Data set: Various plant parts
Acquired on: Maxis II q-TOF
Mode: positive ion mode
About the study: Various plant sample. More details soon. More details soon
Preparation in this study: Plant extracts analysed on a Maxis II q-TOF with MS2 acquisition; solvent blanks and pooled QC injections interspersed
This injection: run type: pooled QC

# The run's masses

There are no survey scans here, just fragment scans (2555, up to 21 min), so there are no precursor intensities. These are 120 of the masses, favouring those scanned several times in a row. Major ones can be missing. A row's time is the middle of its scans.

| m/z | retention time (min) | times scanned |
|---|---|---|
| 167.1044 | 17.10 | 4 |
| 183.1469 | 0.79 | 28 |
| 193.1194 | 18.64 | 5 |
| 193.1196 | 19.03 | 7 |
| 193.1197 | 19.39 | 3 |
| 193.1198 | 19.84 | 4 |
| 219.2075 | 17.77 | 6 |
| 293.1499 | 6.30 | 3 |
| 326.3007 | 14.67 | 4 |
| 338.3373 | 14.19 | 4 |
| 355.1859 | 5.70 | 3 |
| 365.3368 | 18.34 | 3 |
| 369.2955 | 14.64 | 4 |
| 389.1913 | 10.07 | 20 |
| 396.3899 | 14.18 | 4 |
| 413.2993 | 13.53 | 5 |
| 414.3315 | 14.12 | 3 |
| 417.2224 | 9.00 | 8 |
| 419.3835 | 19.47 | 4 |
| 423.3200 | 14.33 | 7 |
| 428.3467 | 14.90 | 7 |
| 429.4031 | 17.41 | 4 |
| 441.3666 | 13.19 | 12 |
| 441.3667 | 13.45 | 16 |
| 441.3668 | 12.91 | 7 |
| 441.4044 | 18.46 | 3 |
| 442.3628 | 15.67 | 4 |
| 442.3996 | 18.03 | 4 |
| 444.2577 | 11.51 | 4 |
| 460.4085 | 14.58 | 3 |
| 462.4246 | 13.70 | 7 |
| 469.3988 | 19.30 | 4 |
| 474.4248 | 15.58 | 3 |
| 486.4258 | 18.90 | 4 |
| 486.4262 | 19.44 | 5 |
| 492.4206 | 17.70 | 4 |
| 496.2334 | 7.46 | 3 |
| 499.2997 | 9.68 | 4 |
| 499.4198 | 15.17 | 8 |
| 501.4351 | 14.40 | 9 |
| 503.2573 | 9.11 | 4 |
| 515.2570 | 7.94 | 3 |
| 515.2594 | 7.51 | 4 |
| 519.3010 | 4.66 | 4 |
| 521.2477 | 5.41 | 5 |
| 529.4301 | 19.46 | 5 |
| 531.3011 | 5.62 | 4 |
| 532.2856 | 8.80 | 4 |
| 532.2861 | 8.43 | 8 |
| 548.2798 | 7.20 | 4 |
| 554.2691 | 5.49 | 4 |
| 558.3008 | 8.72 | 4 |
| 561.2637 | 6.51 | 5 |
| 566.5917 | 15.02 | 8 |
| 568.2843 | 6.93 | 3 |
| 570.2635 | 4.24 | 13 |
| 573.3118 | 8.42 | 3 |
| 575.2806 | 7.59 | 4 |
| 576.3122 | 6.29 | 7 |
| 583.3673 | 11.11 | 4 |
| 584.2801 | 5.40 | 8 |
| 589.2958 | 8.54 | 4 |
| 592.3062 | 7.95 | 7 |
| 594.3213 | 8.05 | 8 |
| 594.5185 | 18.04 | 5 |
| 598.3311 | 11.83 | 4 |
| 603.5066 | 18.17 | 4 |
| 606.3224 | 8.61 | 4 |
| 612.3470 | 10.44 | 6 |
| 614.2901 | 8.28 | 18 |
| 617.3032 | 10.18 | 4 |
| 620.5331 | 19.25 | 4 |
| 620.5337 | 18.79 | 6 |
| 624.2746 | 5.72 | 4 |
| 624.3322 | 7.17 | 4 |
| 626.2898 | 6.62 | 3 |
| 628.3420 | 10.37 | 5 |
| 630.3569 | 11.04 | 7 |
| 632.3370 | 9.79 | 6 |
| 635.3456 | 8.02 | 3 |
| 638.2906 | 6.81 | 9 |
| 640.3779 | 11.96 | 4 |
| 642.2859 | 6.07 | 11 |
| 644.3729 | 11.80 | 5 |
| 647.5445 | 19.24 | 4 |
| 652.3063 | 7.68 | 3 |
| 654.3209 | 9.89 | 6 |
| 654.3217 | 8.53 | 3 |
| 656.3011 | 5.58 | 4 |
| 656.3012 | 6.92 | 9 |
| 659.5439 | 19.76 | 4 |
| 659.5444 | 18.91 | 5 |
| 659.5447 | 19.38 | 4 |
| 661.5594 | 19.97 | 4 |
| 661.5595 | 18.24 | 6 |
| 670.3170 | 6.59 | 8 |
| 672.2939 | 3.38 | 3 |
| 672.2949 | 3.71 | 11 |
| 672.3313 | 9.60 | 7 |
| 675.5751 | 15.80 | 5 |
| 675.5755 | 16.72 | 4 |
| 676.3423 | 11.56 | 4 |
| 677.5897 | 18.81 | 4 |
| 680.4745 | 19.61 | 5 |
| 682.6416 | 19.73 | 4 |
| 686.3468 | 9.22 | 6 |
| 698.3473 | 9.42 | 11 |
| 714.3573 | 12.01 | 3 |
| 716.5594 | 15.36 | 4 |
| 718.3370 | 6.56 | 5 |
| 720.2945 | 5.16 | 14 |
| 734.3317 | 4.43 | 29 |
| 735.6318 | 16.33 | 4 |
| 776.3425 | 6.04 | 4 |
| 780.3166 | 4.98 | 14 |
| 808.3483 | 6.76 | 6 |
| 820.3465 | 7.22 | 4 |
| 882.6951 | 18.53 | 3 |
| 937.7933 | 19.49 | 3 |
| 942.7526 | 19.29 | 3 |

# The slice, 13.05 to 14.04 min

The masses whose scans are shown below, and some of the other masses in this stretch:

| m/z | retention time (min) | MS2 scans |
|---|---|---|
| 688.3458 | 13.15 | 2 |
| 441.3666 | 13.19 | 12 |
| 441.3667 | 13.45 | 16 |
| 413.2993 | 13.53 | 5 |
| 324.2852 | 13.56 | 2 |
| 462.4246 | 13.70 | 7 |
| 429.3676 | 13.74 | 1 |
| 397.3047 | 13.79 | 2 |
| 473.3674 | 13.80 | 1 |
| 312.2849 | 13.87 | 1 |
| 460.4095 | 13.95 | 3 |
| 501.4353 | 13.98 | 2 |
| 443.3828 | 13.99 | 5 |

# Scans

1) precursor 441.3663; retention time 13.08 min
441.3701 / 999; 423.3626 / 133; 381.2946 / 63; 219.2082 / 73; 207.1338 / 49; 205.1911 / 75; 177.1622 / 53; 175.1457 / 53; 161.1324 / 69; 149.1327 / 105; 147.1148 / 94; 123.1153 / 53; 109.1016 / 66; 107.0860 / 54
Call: Small ions: 149.1327 C11H17+, 109.1016 C8H13+, 107.0860 C8H11+.

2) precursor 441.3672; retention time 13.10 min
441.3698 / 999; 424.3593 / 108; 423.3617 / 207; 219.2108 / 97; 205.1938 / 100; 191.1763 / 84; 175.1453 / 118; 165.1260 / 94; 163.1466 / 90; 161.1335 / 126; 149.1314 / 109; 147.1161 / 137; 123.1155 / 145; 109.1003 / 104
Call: C30H49O2+; most likely C30H48O2 as [M+H]+. No structure assigned. This scan alone may not settle the call. Confidence 0.74.
Assigned peaks:
109.1003 C8H13+
123.1155 C9H15+
147.1161 C11H15+
149.1314 C11H17+
161.1335 C12H17+
163.1466 C12H19+
165.1260 C11H17O+
205.1938 C15H25+
219.2108 C16H27+
423.3617 C30H47O+ (H2O lost)
441.3698 precursor

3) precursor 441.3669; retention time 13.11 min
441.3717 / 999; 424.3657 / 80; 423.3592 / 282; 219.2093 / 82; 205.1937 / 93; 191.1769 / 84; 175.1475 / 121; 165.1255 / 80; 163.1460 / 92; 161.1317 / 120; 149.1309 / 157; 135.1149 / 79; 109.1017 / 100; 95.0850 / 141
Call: C30H49O2+; most likely C30H48O2 as [M+H]+. No structure assigned. This scan alone may not settle the call. Confidence 0.76.
Assigned peaks:
95.0850 C7H11+
109.1017 C8H13+
135.1149 C10H15+
149.1309 C11H17+
161.1317 C12H17+
163.1460 C12H19+
165.1255 C11H17O+
175.1475 C13H19+
191.1769 C14H23+
205.1937 C15H25+
219.2093 C16H27+
423.3592 C30H47O+ (H2O lost)
441.3717 precursor

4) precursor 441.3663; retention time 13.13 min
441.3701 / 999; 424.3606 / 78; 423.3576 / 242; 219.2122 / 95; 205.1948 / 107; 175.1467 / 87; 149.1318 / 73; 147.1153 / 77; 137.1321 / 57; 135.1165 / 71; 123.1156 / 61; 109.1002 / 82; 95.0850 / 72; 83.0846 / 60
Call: C25H49N2O4+ fits the precursor's mass; [M+H]+ of C25H48N2O4. Structure not assigned.
Assigned peaks:
83.0846 C6H11+
95.0850 C7H11+
109.1002 C8H13+
123.1156 C9H15+
135.1165 C10H15+
137.1321 C10H17+
147.1153 C11H15+
149.1318 C11H17+
175.1467 C13H19+
205.1948 C15H25+
219.2122 C16H27+
423.3576 C25H47N2O3+ (H2O lost)
441.3701 precursor

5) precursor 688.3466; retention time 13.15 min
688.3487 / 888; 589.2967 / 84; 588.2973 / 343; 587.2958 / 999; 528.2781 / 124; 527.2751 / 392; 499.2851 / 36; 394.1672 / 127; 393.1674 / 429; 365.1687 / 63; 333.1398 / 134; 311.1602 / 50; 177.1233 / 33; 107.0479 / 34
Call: Candidate ion formulas, none certain: C40H50NO9+, score 0.22.

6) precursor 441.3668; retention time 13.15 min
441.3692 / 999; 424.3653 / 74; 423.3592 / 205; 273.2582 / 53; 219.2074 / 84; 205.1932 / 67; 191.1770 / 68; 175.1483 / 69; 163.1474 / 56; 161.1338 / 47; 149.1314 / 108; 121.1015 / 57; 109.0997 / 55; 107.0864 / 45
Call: Composition C30H49O2+; not identified further. Confidence 1.00. Class: Prenol lipids.
Assigned peaks:
107.0864 C8H11+
109.0997 C8H13+
121.1015 C9H13+
149.1314 C11H17+
161.1338 C12H17+
163.1474 C12H19+
175.1483 C13H19+
191.1770 C14H23+
205.1932 C15H25+
273.2582 C20H33+
423.3592 C30H47O+ (H2O lost)
441.3692 precursor

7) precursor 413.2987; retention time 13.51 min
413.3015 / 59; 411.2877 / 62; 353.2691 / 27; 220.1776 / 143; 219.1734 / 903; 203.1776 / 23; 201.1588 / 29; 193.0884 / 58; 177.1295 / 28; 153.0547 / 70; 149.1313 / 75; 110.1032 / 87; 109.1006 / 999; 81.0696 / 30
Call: Candidate ion formulas, none certain: C22H41N2O5+, score 0.12.

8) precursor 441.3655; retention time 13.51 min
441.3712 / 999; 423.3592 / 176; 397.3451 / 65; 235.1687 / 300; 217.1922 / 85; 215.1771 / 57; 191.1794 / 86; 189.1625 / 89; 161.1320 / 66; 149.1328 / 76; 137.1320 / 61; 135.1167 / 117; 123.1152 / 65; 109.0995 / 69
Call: Small ions: 149.1328 C11H17+. Candidate ion formulas, none certain: C25H49N2O4+, score 0.32.

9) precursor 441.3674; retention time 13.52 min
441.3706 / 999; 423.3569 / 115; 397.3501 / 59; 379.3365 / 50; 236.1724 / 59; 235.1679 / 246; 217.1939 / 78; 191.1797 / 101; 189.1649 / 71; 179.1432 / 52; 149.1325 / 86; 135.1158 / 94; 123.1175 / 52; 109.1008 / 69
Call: C30H49O2+; most likely C30H48O2 as [M+H]+. No structure assigned. Confidence 0.93. Class: Prenol lipids.
Assigned peaks:
109.1008 C8H13+
123.1175 C9H15+
135.1158 C10H15+
149.1325 C11H17+
179.1432 C12H19O+
189.1649 C14H21+
191.1797 C14H23+
217.1939 C16H25+
235.1679 C15H23O2+
379.3365 C28H43+ (C2H6O2 lost)
397.3501 C28H45O+ (C2H4O lost)
423.3569 C30H47O+ (H2O lost)
441.3706 precursor

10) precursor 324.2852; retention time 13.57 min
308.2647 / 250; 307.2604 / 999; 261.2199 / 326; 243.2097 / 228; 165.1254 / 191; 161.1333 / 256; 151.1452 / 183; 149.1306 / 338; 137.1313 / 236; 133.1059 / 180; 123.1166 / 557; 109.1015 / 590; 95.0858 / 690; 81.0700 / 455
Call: Neutral losses: NH3 to 307.2604. Small ions: 109.1015 C8H13+, 95.0858 C7H11+. Candidate ion formulas, none certain: C18H39NNaO2+, score 0.09.

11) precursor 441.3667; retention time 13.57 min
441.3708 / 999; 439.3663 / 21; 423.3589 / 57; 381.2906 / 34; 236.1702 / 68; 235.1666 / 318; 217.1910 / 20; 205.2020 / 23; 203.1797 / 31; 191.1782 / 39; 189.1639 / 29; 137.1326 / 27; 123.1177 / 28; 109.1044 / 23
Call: Level 4: C25H48N2O4 | [M+H]+.
Assigned peaks:
123.1177 C9H15+
137.1326 C10H17+
189.1639 C14H21+
191.1782 C14H23+
203.1797 C15H23+
217.1910 C11H25N2O2+
423.3589 C25H47N2O3+ (H2O lost)
441.3708 precursor

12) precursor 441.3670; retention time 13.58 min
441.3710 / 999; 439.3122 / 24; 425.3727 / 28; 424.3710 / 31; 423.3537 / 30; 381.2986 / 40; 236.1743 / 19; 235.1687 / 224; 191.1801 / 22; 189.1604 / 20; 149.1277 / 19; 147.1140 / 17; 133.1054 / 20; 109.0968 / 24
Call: Composition C30H49O2+; not identified further. This scan alone may not settle the call. Confidence 0.95.
Assigned peaks:
191.1801 C14H23+
235.1687 C15H23O2+
441.3710 precursor

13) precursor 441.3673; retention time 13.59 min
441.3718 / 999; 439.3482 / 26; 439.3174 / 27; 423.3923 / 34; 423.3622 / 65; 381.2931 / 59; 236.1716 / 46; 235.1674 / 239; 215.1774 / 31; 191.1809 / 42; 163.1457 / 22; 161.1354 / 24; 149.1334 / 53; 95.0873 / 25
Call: Composition C30H49O2+; not identified further. This scan alone may not settle the call. Confidence 0.95.
Assigned peaks:
149.1334 C11H17+
191.1809 C14H23+
215.1774 C16H23+
235.1674 C15H23O2+
423.3622 C30H47O+ (H2O lost)
441.3718 precursor

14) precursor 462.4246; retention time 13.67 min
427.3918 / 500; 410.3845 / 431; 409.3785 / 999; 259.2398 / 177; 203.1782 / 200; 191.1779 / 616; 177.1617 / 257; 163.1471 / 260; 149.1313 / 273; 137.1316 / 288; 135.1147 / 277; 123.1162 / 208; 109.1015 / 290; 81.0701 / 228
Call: C30H56NO2+; most likely C30H52O2 as [M+NH4]+. No structure assigned. This scan alone may not settle the call. Confidence 0.76.
Assigned peaks:
81.0701 C6H9+
109.1015 C8H13+
123.1162 C9H15+
135.1147 C10H15+
137.1316 C10H17+
149.1313 C11H17+
163.1471 C12H19+
177.1617 C13H21+
191.1779 C14H23+
203.1782 C15H23+
259.2398 C19H31+
409.3785 C30H49+ (2 H2O + NH3 lost)
427.3918 C30H51O+ (H2O + NH3 lost)

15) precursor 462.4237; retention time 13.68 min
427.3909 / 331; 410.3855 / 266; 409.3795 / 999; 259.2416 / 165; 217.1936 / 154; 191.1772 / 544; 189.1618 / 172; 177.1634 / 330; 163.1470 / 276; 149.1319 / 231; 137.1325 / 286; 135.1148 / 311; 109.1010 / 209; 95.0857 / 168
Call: Not annotated.

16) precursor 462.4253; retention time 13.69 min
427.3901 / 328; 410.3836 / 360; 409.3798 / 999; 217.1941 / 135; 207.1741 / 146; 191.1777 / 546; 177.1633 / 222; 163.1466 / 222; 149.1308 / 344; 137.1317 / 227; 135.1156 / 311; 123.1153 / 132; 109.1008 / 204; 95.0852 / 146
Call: C30H56NO2+; most likely C30H52O2 as [M+NH4]+. No structure assigned. This scan alone may not settle the call. Confidence 0.75.
Assigned peaks:
95.0852 C7H11+
109.1008 C8H13+
123.1153 C9H15+
135.1156 C10H15+
137.1317 C10H17+
149.1308 C11H17+
163.1466 C12H19+
177.1633 C13H21+
191.1777 C14H23+
207.1741 C14H23O+
217.1941 C16H25+
409.3798 C30H49+ (2 H2O + NH3 lost)
427.3901 C30H51O+ (H2O + NH3 lost)

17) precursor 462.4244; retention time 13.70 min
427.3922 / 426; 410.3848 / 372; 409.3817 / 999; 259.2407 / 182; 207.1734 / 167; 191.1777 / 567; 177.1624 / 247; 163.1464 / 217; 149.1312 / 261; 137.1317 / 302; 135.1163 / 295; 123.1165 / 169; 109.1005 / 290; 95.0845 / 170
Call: C30H56NO2+; most likely C30H52O2 as [M+NH4]+. No structure assigned. Confidence 0.95.
Assigned peaks:
95.0845 C7H11+
109.1005 C8H13+
123.1165 C9H15+
135.1163 C10H15+
137.1317 C10H17+
149.1312 C11H17+
163.1464 C12H19+
177.1624 C13H21+
191.1777 C14H23+
207.1734 C14H23O+
259.2407 C19H31+
409.3817 C30H49+ (2 H2O + NH3 lost)
427.3922 C30H51O+ (H2O + NH3 lost)

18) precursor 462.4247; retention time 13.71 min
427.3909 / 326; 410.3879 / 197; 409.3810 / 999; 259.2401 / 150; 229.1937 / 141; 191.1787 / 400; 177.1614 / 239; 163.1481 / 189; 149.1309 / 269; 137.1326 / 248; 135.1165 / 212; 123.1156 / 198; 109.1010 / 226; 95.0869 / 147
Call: C30H56NO2+; most likely C30H52O2 as [M+NH4]+. No structure assigned. Confidence 0.95.
Assigned peaks:
95.0869 C7H11+
109.1010 C8H13+
123.1156 C9H15+
135.1165 C10H15+
137.1326 C10H17+
149.1309 C11H17+
163.1481 C12H19+
177.1614 C13H21+
191.1787 C14H23+
229.1937 C17H25+
259.2401 C19H31+
409.3810 C30H49+ (2 H2O + NH3 lost)
427.3909 C30H51O+ (H2O + NH3 lost)

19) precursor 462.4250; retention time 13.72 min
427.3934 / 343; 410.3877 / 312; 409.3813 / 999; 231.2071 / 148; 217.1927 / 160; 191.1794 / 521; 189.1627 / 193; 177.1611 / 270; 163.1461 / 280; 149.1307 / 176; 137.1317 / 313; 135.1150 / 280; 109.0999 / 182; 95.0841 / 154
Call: C30H56NO2+; most likely C30H52O2 as [M+NH4]+. No structure assigned. This scan alone may not settle the call. Confidence 0.82.
Assigned peaks:
95.0841 C7H11+
109.0999 C8H13+
135.1150 C10H15+
137.1317 C10H17+
149.1307 C11H17+
163.1461 C12H19+
189.1627 C14H21+
191.1794 C14H23+
217.1927 C16H25+
409.3813 C30H49+ (2 H2O + NH3 lost)
427.3934 C30H51O+ (H2O + NH3 lost)

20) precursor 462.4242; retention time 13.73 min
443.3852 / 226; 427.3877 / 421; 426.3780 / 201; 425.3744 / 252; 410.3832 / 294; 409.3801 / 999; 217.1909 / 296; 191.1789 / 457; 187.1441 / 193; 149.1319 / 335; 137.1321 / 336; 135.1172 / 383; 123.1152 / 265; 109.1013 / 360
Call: Neutral losses: H2O + NH3 to 427.3877. Small ions: 135.1172 C10H15+.

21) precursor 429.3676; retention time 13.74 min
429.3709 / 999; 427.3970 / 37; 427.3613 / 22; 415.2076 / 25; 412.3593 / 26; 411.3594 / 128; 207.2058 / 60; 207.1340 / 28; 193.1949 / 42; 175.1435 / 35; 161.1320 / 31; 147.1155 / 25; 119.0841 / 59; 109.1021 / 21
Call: Ion formula probably C29H49O2+. This scan alone may not settle the call.

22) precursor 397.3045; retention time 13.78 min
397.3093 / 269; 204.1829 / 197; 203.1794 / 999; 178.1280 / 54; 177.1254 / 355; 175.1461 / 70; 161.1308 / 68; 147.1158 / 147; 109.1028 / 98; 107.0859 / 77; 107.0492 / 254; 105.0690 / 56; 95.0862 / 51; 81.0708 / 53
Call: Small ions: 109.1028 C8H13+, 107.0859 C8H11+, 95.0862 C7H11+, 81.0708 C6H9+. Candidate ion formulas, none certain: C22H41N2O4+, score 0.49; C25H42NaO2+, score 0.09.

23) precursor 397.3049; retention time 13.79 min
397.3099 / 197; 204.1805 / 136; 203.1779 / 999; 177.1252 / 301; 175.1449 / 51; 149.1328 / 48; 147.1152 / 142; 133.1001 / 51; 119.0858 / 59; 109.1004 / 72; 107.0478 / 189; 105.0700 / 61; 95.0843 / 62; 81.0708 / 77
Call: Tentatively delta-Tocotrienol, CC(C)=CCCC(C)=CCCC(C)=CCCC1(C)CCc2cc(O)cc(C)c2O1 or a related isomer (C27H40O2, [M+H]+). This scan alone may not settle the call. Confidence 0.56.
Chance of each structure for C27H40O2 [M+H]+:
delta-Tocotrienol, CC(C)=CCCC(C)=CCCC(C)=CCCC1(C)CCc2cc(O)cc(C)c2O1 0.14
not listed 0.86
Assigned peaks:
81.0708 C6H9+
95.0843 C7H11+
105.0700 C8H9+
107.0478 C7H7O+
109.1004 C8H13+
119.0858 C9H11+
133.1001 C10H13+
147.1152 C11H15+
149.1328 C11H17+
177.1252 C12H17O+
203.1779 C15H23+
397.3099 precursor

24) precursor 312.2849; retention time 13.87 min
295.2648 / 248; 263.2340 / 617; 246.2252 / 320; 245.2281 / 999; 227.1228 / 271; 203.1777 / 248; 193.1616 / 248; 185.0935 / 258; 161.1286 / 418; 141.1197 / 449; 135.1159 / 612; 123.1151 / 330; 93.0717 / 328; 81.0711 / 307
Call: Small ions: 81.0711 C6H9+.

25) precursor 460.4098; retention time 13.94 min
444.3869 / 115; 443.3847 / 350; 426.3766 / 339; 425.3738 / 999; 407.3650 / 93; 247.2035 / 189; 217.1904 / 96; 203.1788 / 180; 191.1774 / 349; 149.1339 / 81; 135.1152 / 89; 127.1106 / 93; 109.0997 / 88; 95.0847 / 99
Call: Composition C30H54NO2+; not identified further. Confidence 0.98.
Assigned peaks:
95.0847 C7H11+
109.0997 C8H13+
127.1106 C8H15O+
135.1152 C10H15+
149.1339 C11H17+
191.1774 C14H23+
203.1788 C15H23+
247.2035 C17H27O+
407.3650 C30H47+ (2 H2O + NH3 lost)
425.3738 C30H49O+ (H2O + NH3 lost)
443.3847 C30H51O2+ (NH3 lost)

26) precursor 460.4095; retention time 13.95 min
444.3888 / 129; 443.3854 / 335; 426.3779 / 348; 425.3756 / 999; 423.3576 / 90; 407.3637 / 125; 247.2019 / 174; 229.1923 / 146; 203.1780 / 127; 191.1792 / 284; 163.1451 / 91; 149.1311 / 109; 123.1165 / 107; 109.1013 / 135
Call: C30H54NO2+; most likely C30H50O2 as [M+NH4]+. No structure assigned. Confidence 0.94.
Assigned peaks:
109.1013 C8H13+
123.1165 C9H15+
149.1311 C11H17+
191.1792 C14H23+
203.1780 C15H23+
229.1923 C17H25+
407.3637 C30H47+ (2 H2O + NH3 lost)
425.3756 C30H49O+ (H2O + NH3 lost)
443.3854 C30H51O2+ (NH3 lost)

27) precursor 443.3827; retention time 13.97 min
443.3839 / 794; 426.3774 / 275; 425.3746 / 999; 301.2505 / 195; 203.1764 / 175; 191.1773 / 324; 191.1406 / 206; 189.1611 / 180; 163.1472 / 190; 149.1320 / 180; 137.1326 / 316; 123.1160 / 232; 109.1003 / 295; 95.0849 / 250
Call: Appears at about the same time as scan 26, and the two masses fit one molecule, C30H50O2, as [M+NH4]+ there and [M+H]+ here. The ion is then C30H51O2+.
Assigned peaks:
95.0849 C7H11+
109.1003 C8H13+
123.1160 C9H15+
137.1326 C10H17+
149.1320 C11H17+
163.1472 C12H19+
191.1406 C13H19O+
191.1773 C14H23+
301.2505 C21H33O+
425.3746 C30H49O+ (H2O lost)
443.3839 precursor

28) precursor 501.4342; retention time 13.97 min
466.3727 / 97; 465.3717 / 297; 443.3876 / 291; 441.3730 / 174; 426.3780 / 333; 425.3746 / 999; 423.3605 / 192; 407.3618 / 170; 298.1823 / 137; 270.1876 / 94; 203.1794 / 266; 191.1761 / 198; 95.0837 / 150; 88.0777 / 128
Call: No confident match or formula.

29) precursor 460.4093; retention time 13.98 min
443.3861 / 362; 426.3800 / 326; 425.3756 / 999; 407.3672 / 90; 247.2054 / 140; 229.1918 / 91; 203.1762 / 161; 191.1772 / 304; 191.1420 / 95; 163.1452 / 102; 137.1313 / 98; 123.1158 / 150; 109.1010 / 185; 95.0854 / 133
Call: C30H54NO2+; most likely C30H50O2 as [M+NH4]+. No structure assigned. Confidence 0.93.
Assigned peaks:
95.0854 C7H11+
109.1010 C8H13+
123.1158 C9H15+
137.1313 C10H17+
191.1420 C13H19O+
191.1772 C14H23+
247.2054 C17H27O+
407.3672 C30H47+ (2 H2O + NH3 lost)
425.3756 C30H49O+ (H2O + NH3 lost)
443.3861 C30H51O2+ (NH3 lost)

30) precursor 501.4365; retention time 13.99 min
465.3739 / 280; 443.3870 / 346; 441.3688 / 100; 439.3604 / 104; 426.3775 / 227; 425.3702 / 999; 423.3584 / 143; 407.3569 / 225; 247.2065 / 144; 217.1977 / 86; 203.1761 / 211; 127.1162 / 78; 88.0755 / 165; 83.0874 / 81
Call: Ion formula probably C32H57N2O2+. This ion alone may not settle the call.

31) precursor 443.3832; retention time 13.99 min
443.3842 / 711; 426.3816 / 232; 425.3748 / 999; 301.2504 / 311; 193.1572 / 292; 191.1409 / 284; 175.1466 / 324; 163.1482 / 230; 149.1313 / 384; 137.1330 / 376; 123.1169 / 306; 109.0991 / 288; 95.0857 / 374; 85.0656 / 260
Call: Elutes with scan 26, and the two masses fit one molecule, C30H50O2, as [M+NH4]+ there and [M+H]+ here. That would make the ion C30H51O2+.
Assigned peaks:
85.0656 C5H9O+
95.0857 C7H11+
109.0991 C8H13+
123.1169 C9H15+
137.1330 C10H17+
149.1313 C11H17+
163.1482 C12H19+
175.1466 C13H19+
191.1409 C13H19O+
193.1572 C13H21O+
301.2504 C21H33O+
425.3748 C30H49O+ (H2O lost)
443.3842 precursor

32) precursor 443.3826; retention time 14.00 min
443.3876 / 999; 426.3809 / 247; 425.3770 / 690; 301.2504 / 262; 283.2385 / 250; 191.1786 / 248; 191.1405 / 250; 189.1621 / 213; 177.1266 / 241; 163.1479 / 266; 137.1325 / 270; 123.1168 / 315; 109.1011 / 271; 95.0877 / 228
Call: Elutes with scan 26, and the two masses fit one molecule, C30H50O2, as [M+NH4]+ there and [M+H]+ here. That would make the ion C30H51O2+.
Chance of each structure for C30H50O2 [M+H]+:
29-Hydroxyfriedelan-3-one, CC1C(=O)CCC2C1(C)CCC1C2(C)CCC2(C)C3CC(C)(CO)CCC3(C)CCC12C 0.05
CERIN, CC1C(=O)C(O)CC2C1(C)CCC1C2(C)CCC2(C)C3CC(C)(C)CCC3(C)CCC12C 0.04
Friedelin 3,4-lactone, CC1OC(=O)CCC2C1(C)CCC1C2(C)CCC2(C)C3CC(C)(C)CCC3(C)CCC12C 0.03
not listed 0.88
Assigned peaks:
109.1011 C8H13+
123.1168 C9H15+
137.1325 C10H17+
163.1479 C12H19+
177.1266 C12H17O+
189.1621 C14H21+
191.1405 C13H19O+
191.1786 C14H23+
283.2385 C21H31+
301.2504 C21H33O+
425.3770 C30H49O+ (H2O lost)
443.3876 precursor

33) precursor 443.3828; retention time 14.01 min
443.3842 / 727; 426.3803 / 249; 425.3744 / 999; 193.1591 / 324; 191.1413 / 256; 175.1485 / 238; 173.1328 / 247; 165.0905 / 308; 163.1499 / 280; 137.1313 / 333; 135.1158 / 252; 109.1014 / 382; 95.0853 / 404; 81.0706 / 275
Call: Elutes with scan 26, and together they fit one molecule, C30H50O2, as [M+NH4]+ there and [M+H]+ here. That would make the ion C30H51O2+.
Assigned peaks:
81.0706 C6H9+
95.0853 C7H11+
109.1014 C8H13+
135.1158 C10H15+
137.1313 C10H17+
165.0905 C10H13O2+
173.1328 C13H17+
175.1485 C13H19+
191.1413 C13H19O+
193.1591 C13H21O+
425.3744 C30H49O+ (H2O lost)
443.3842 precursor

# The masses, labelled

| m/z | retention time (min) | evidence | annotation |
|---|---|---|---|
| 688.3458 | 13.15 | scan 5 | unlabelled |
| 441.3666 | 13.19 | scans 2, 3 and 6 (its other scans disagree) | probably C30H48O2 [M+H]+ |
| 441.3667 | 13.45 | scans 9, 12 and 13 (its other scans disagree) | probably C30H48O2 [M+H]+ |
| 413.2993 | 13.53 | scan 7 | unlabelled |
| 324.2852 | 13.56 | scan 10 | unlabelled |
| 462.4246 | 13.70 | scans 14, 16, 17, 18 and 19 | probably C30H52O2 [M+NH4]+ |
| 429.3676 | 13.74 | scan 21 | tentatively C29H49O2+ |
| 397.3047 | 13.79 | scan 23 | tentatively delta-Tocotrienol or an isomer, C27H40O2 [M+H]+ |
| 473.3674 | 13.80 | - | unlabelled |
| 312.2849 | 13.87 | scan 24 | unlabelled |
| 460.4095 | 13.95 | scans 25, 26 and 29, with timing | probably [M+NH4]+ of the molecule that gives 443.3828 (C30H50O2) |
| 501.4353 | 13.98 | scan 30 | tentatively C32H57N2O2+ |
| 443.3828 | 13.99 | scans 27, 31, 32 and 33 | probably C30H50O2 [M+H]+ |

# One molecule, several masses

- At 13.99 min, 2 masses probably come from one molecule, C30H50O2: 443.3828 [M+H]+ and 460.4095 [M+NH4]+.